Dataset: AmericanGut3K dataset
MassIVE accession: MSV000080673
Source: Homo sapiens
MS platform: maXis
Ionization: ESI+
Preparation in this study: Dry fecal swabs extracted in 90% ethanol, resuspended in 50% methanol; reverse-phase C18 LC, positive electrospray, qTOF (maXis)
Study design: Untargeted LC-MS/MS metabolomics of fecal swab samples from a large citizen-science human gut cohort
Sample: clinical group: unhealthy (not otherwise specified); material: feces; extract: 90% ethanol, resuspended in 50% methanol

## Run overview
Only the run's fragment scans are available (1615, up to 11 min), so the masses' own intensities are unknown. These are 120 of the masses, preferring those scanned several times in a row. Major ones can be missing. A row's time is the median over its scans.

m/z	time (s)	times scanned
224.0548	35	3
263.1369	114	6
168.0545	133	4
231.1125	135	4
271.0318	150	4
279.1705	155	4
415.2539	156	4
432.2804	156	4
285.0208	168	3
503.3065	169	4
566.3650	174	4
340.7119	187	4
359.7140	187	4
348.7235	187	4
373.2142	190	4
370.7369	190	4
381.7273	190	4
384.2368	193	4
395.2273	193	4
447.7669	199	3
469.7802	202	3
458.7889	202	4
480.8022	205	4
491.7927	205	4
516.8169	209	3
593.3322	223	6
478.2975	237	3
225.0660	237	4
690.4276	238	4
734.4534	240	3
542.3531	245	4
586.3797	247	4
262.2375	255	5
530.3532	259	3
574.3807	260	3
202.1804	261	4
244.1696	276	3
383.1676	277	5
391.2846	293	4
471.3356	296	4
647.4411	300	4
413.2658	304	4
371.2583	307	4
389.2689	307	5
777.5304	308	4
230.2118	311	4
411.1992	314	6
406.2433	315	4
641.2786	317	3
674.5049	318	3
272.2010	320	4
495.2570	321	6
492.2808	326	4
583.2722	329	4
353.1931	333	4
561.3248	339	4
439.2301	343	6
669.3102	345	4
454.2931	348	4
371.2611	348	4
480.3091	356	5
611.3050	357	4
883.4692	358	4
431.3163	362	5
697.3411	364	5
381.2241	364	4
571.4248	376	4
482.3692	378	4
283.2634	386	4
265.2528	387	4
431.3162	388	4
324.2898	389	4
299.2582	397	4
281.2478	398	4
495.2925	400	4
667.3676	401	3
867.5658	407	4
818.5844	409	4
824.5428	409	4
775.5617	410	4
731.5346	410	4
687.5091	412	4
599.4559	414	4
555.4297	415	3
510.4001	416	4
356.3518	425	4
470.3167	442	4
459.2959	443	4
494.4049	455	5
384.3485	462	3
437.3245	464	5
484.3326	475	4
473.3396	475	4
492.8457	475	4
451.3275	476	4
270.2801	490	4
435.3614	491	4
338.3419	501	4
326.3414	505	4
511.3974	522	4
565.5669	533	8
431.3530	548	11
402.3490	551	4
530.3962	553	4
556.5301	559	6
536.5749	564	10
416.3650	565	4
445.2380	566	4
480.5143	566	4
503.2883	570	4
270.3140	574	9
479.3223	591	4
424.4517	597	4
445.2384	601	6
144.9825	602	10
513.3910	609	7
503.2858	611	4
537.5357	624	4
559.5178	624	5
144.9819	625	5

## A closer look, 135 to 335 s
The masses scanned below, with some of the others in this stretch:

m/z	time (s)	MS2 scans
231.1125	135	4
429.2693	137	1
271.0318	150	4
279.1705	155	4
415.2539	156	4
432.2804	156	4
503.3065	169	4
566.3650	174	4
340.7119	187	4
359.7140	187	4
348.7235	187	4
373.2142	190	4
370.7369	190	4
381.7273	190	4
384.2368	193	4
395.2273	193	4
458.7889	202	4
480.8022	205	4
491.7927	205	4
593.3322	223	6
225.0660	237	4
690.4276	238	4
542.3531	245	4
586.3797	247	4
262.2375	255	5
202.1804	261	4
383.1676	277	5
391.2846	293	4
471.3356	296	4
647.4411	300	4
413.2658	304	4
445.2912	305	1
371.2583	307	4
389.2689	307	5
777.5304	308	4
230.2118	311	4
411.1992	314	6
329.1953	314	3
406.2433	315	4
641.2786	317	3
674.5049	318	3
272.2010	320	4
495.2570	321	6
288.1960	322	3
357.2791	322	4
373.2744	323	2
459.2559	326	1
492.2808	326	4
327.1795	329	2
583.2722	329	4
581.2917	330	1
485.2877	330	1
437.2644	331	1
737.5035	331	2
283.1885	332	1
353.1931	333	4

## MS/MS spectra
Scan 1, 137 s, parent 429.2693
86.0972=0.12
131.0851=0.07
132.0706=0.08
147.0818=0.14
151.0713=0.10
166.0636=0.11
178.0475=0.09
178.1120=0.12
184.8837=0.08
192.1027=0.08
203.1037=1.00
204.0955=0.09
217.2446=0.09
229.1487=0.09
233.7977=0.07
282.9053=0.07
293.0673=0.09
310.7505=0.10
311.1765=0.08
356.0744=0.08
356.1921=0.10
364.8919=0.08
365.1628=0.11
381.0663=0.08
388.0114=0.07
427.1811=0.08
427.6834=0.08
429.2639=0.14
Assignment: Small ions: 131.0851 C10H11+, 86.0972 C5H12N+. No formula scored well. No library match.

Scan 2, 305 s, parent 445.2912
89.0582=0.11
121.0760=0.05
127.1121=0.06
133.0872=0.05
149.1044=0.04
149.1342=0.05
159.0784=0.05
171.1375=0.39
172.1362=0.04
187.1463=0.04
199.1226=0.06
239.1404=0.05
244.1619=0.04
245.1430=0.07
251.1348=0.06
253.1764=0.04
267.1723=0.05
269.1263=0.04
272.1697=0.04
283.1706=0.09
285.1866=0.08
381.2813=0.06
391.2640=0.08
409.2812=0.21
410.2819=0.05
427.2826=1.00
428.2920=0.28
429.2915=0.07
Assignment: Small ions: 127.1121 C8H15O+, 121.0760 C7H9N2+. No formula scored well. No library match.

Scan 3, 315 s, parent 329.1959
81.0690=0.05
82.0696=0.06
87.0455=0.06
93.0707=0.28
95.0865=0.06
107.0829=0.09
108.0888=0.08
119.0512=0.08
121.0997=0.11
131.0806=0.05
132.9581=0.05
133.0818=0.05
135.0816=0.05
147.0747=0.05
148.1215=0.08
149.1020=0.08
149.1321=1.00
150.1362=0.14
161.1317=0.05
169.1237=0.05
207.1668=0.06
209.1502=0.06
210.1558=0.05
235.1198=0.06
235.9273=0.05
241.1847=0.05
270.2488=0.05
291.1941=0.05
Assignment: Likely formula C17H28O6 ([M+H]+, ion C17H29O6+). This scan alone may not settle the call. (p = 0.88).
Peak assignments:
  81.0690 = C6H9+
  93.0707 = C7H9+
  149.1321 = C11H17+
  161.1317 = C12H17+

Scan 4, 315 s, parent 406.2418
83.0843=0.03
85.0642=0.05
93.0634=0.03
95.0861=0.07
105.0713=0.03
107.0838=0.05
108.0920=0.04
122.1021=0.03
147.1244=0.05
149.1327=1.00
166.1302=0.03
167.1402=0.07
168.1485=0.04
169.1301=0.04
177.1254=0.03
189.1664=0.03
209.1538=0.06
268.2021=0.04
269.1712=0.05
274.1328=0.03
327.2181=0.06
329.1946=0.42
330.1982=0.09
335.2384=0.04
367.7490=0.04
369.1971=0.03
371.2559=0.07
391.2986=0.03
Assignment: Ion formula probably C19H36NO8+. This scan alone may not settle the call. (p = 0.88).
Peak assignments:
  85.0642 = C5H9O+
  95.0861 = C7H11+
  149.1327 = C11H17+
  209.1538 = C13H21O2+
  329.1946 = C17H29O6+ loss of C2H7NO2

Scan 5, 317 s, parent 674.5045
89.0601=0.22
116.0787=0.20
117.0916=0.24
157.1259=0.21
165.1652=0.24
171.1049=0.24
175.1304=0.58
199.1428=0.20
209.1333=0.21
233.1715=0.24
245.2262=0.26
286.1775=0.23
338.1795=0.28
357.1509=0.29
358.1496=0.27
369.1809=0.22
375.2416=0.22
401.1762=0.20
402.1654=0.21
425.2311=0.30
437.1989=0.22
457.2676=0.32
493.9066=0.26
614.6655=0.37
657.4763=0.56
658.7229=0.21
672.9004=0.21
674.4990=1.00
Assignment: The ion is C33H72NO12+. This scan alone may not settle the call. Some main peaks are unassigned, so the spectrum may be mixed.

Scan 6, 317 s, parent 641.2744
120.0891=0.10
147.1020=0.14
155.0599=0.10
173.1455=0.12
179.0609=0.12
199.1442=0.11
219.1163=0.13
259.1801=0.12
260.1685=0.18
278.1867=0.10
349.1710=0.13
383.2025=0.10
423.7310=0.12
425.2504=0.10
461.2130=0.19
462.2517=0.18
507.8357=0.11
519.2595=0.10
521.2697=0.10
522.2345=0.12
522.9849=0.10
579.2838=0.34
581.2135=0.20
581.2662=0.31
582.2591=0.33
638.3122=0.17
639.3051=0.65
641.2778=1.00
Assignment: Precursor loses C6H12O6 to 461.2130. Small ions: 147.1020 C7H15O3+. No formula scored well. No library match.

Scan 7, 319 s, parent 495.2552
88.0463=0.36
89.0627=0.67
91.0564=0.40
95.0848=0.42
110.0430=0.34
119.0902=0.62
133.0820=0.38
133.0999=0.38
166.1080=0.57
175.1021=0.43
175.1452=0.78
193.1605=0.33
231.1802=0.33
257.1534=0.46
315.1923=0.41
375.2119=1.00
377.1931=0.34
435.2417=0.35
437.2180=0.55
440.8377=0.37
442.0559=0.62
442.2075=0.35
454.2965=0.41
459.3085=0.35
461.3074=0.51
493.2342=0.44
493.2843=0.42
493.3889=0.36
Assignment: Ion formula probably C24H40NaO9+. This scan alone may not settle the call. Some main peaks are unassigned, so the spectrum may be mixed.

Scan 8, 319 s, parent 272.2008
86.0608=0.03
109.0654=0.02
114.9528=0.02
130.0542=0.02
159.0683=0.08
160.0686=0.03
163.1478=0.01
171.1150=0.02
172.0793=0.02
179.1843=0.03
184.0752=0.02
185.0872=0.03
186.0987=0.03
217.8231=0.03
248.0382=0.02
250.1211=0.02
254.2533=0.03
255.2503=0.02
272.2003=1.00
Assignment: Ion formula probably C18H26NO+.

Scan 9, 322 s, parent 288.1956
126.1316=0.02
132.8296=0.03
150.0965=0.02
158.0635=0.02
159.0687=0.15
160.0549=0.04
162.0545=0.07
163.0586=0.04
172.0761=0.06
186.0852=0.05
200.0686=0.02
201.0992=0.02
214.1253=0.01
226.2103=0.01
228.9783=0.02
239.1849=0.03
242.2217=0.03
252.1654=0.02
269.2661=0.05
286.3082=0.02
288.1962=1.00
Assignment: The ion is C18H26NO2+.

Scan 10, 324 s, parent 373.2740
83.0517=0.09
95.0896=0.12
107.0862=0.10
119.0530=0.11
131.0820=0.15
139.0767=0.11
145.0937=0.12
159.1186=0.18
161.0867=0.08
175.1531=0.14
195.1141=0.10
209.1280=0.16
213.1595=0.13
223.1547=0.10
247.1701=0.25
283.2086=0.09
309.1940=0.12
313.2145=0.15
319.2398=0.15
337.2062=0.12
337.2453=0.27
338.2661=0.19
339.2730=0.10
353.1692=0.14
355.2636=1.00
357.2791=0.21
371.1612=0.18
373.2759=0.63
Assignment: Precursor loses H2O to 355.2636. Ranked ion formulas (unconfirmed): C24H37O3+ 0.93. If C24H37O3+: assigned ions: 355.2636 C24H35O2+, 319.2398 C24H31+, 313.2145 C21H29O2+, 247.1701 C16H23O2+, 107.0862 C8H11+. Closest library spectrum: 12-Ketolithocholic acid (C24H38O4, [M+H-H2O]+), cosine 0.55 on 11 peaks; too weak to name it.

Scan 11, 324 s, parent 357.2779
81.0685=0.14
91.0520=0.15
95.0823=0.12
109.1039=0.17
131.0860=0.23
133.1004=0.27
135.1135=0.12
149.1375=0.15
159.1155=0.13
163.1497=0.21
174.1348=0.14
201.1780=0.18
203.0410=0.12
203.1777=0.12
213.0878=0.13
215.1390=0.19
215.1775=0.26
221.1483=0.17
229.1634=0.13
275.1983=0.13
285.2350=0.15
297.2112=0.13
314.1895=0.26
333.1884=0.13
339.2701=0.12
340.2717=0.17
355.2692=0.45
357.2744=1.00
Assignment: Small ions: 133.1004 C10H13+, 131.0860 C10H11+. No formula scored well. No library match.

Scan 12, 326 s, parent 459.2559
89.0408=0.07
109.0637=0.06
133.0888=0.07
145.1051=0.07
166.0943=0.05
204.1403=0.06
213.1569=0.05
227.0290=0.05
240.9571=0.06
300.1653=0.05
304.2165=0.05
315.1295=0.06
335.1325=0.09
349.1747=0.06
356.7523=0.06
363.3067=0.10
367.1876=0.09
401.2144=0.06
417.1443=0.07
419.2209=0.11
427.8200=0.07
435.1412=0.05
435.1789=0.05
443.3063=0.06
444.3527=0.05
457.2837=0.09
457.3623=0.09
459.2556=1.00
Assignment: The ion is C21H40NaO9+. This ion alone may not settle the call.

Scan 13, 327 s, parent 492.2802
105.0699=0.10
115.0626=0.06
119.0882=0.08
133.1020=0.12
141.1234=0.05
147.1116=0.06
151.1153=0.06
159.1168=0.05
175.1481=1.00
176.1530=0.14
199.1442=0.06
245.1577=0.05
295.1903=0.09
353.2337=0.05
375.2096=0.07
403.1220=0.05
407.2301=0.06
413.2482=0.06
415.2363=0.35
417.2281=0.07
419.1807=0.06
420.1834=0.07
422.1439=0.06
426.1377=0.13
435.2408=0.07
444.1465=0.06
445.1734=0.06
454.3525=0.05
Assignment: Likely formula C23H38O10 ([M+NH4]+, ion C23H42NO10+). This scan alone may not settle the call. (p = 0.87).
Peak assignments:
  105.0699 = C8H9+
  159.1168 = C12H15+
  175.1481 = C13H19+
  295.1903 = C17H27O4+
  353.2337 = C20H33O5+
  420.1834 = C18H30NO10+ loss of C5H12

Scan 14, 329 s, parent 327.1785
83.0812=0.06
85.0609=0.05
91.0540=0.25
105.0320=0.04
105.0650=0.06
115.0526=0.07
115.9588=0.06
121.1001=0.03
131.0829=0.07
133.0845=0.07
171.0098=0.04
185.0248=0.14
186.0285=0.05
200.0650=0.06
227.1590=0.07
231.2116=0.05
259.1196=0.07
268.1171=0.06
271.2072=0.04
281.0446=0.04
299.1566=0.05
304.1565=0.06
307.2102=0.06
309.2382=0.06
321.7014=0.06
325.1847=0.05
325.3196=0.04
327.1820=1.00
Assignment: Small ions: 105.0650 C3H9N2O2+, 91.0540 C7H7+. Commonly read as 91.0540 (benzyl or tropylium), though other structures fit. No formula scored well. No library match.

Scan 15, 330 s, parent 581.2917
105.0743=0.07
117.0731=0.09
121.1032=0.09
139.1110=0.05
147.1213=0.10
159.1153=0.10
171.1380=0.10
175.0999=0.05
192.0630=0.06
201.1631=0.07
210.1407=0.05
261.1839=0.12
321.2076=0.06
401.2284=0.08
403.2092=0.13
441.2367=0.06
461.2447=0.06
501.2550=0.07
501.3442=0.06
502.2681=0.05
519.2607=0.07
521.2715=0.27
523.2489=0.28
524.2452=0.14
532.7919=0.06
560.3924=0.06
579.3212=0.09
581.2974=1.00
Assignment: Ion formula probably C30H45O11+. This scan alone may not settle the call.

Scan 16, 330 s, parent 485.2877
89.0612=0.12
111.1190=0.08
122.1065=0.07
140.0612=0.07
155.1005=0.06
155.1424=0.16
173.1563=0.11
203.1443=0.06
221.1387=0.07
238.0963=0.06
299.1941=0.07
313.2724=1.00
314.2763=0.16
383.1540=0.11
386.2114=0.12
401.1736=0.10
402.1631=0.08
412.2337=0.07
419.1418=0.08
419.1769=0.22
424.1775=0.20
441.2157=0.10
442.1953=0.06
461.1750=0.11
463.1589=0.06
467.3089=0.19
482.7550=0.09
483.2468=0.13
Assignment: A weak lead: LPG 16:0, C22H45O9P, [M+H]+. Some main peaks are unassigned, so the spectrum may be mixed.

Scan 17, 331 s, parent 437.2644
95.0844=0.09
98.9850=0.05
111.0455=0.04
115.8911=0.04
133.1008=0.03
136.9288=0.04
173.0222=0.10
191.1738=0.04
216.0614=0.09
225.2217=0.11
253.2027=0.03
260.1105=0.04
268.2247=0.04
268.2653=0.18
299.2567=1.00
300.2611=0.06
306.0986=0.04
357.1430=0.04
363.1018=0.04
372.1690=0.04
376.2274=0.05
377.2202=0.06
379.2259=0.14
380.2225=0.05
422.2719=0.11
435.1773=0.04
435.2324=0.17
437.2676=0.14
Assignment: A weak lead: LPA 18:1, C21H41O7P, [M+H]+. This scan alone may not settle the call. (p = 0.65).
Peak assignments:
  95.0844 = C7H11+
  225.2217 = C15H29O+
  299.2567 = C18H35O3+
  379.2259 = C18H36O6P+ loss of C3H6O
  437.2676 = C21H42O7P+ precursor

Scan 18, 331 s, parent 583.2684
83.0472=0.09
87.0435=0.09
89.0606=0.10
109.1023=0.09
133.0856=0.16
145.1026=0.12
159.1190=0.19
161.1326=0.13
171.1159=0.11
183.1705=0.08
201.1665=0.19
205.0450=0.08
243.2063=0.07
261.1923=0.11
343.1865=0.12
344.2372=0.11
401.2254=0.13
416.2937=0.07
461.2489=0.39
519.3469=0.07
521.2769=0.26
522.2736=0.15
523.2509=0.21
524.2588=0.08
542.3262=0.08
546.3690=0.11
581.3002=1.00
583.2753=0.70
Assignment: Ion formula probably C27H44NaO12+. This scan alone may not settle the call.

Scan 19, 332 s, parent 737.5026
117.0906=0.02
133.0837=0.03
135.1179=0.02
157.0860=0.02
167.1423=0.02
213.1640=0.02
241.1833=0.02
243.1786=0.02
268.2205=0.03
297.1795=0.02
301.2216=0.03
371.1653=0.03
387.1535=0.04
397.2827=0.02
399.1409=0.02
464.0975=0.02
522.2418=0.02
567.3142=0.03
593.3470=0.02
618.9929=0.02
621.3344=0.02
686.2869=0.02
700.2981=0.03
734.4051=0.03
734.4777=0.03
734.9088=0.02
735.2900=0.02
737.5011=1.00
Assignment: The ion is C36H74NaO13+. This ion alone may not settle the call.

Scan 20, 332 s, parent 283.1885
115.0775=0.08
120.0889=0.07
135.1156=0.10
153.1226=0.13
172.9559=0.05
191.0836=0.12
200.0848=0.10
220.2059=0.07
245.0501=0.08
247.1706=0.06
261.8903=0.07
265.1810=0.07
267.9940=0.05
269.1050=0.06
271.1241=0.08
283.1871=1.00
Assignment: Ion formula probably C14H28NaO4+. This scan alone may not settle the call.

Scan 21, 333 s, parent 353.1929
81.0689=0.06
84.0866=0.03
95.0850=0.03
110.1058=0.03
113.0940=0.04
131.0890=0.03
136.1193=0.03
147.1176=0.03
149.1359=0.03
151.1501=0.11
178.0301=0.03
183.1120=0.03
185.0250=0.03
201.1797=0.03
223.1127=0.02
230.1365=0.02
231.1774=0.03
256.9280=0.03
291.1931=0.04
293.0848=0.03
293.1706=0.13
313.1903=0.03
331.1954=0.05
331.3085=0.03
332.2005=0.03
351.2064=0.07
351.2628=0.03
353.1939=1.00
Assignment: Ion formula probably C17H30NaO6+.

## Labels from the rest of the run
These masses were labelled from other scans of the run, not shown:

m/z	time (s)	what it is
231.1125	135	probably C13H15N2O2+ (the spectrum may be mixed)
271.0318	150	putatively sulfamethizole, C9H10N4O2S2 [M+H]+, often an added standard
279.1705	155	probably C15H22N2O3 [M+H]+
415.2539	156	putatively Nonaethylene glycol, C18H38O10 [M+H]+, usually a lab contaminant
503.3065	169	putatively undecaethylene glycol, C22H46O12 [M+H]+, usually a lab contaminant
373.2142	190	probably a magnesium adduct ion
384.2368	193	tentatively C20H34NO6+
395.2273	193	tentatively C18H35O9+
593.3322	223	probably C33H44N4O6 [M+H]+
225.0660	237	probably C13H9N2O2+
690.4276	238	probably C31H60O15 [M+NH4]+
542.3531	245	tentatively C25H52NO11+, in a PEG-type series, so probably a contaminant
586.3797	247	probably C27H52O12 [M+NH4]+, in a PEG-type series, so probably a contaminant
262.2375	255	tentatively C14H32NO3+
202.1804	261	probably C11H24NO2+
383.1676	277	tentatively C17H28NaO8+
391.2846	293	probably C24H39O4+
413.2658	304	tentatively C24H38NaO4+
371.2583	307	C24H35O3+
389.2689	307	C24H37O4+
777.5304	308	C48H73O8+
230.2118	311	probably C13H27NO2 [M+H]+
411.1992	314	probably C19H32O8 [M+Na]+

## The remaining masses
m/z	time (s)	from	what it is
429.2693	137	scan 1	unlabelled
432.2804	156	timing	probably [M+NH4]+ of the molecule that gives 415.2539 (putatively Nonaethylene glycol), usually a lab contaminant
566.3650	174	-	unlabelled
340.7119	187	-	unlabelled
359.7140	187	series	likely a PEG-type polymer or detergent, one of a series with steps of C2H4O
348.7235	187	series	likely a PEG-type polymer or detergent, one of a series with steps of C2H4O
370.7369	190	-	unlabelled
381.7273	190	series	likely a PEG-type polymer or detergent, one of a series with steps of C2H4O
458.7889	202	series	likely a PEG-type polymer or detergent, one of a series with steps of C2H4O
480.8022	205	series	likely a PEG-type polymer or detergent, one of a series with steps of C2H4O
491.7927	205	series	likely a PEG-type polymer or detergent, one of a series with steps of C2H4O
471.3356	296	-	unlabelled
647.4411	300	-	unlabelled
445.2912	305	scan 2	unlabelled
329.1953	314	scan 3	probably C17H28O6 [M+H]+
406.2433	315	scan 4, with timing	probably [M+NH4]+ of the molecule that gives 411.1992 (C19H32O8)
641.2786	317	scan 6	unlabelled
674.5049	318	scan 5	probably C33H72NO12+ (the spectrum may be mixed)
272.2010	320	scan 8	tentatively C18H26NO+
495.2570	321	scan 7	tentatively C24H40NaO9+ (the spectrum may be mixed)
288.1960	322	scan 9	probably C18H26NO2+
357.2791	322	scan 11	unlabelled
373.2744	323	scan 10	unlabelled
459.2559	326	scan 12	probably C21H40NaO9+
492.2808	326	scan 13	probably C23H38O10 [M+NH4]+
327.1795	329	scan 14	unlabelled
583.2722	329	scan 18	tentatively C27H44NaO12+
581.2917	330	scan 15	tentatively C30H45O11+
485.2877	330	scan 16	tentatively LPG 16:0, C22H45O9P [M+H]+ (the spectrum may be mixed)
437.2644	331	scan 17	tentatively LPA 18:1, C21H41O7P [M+H]+
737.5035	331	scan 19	probably C36H74NaO13+
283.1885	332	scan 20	tentatively C14H28NaO4+
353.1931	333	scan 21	tentatively C17H30NaO6+

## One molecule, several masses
- At 156 s, 2 masses probably come from one molecule, putatively Nonaethylene glycol (C18H38O10), usually a lab contaminant: 415.2539 [M+H]+ and 432.2804 [M+NH4]+.
- At 314 s, 2 masses probably come from one molecule, C19H32O8: 411.1992 [M+Na]+ and 406.2433 [M+NH4]+.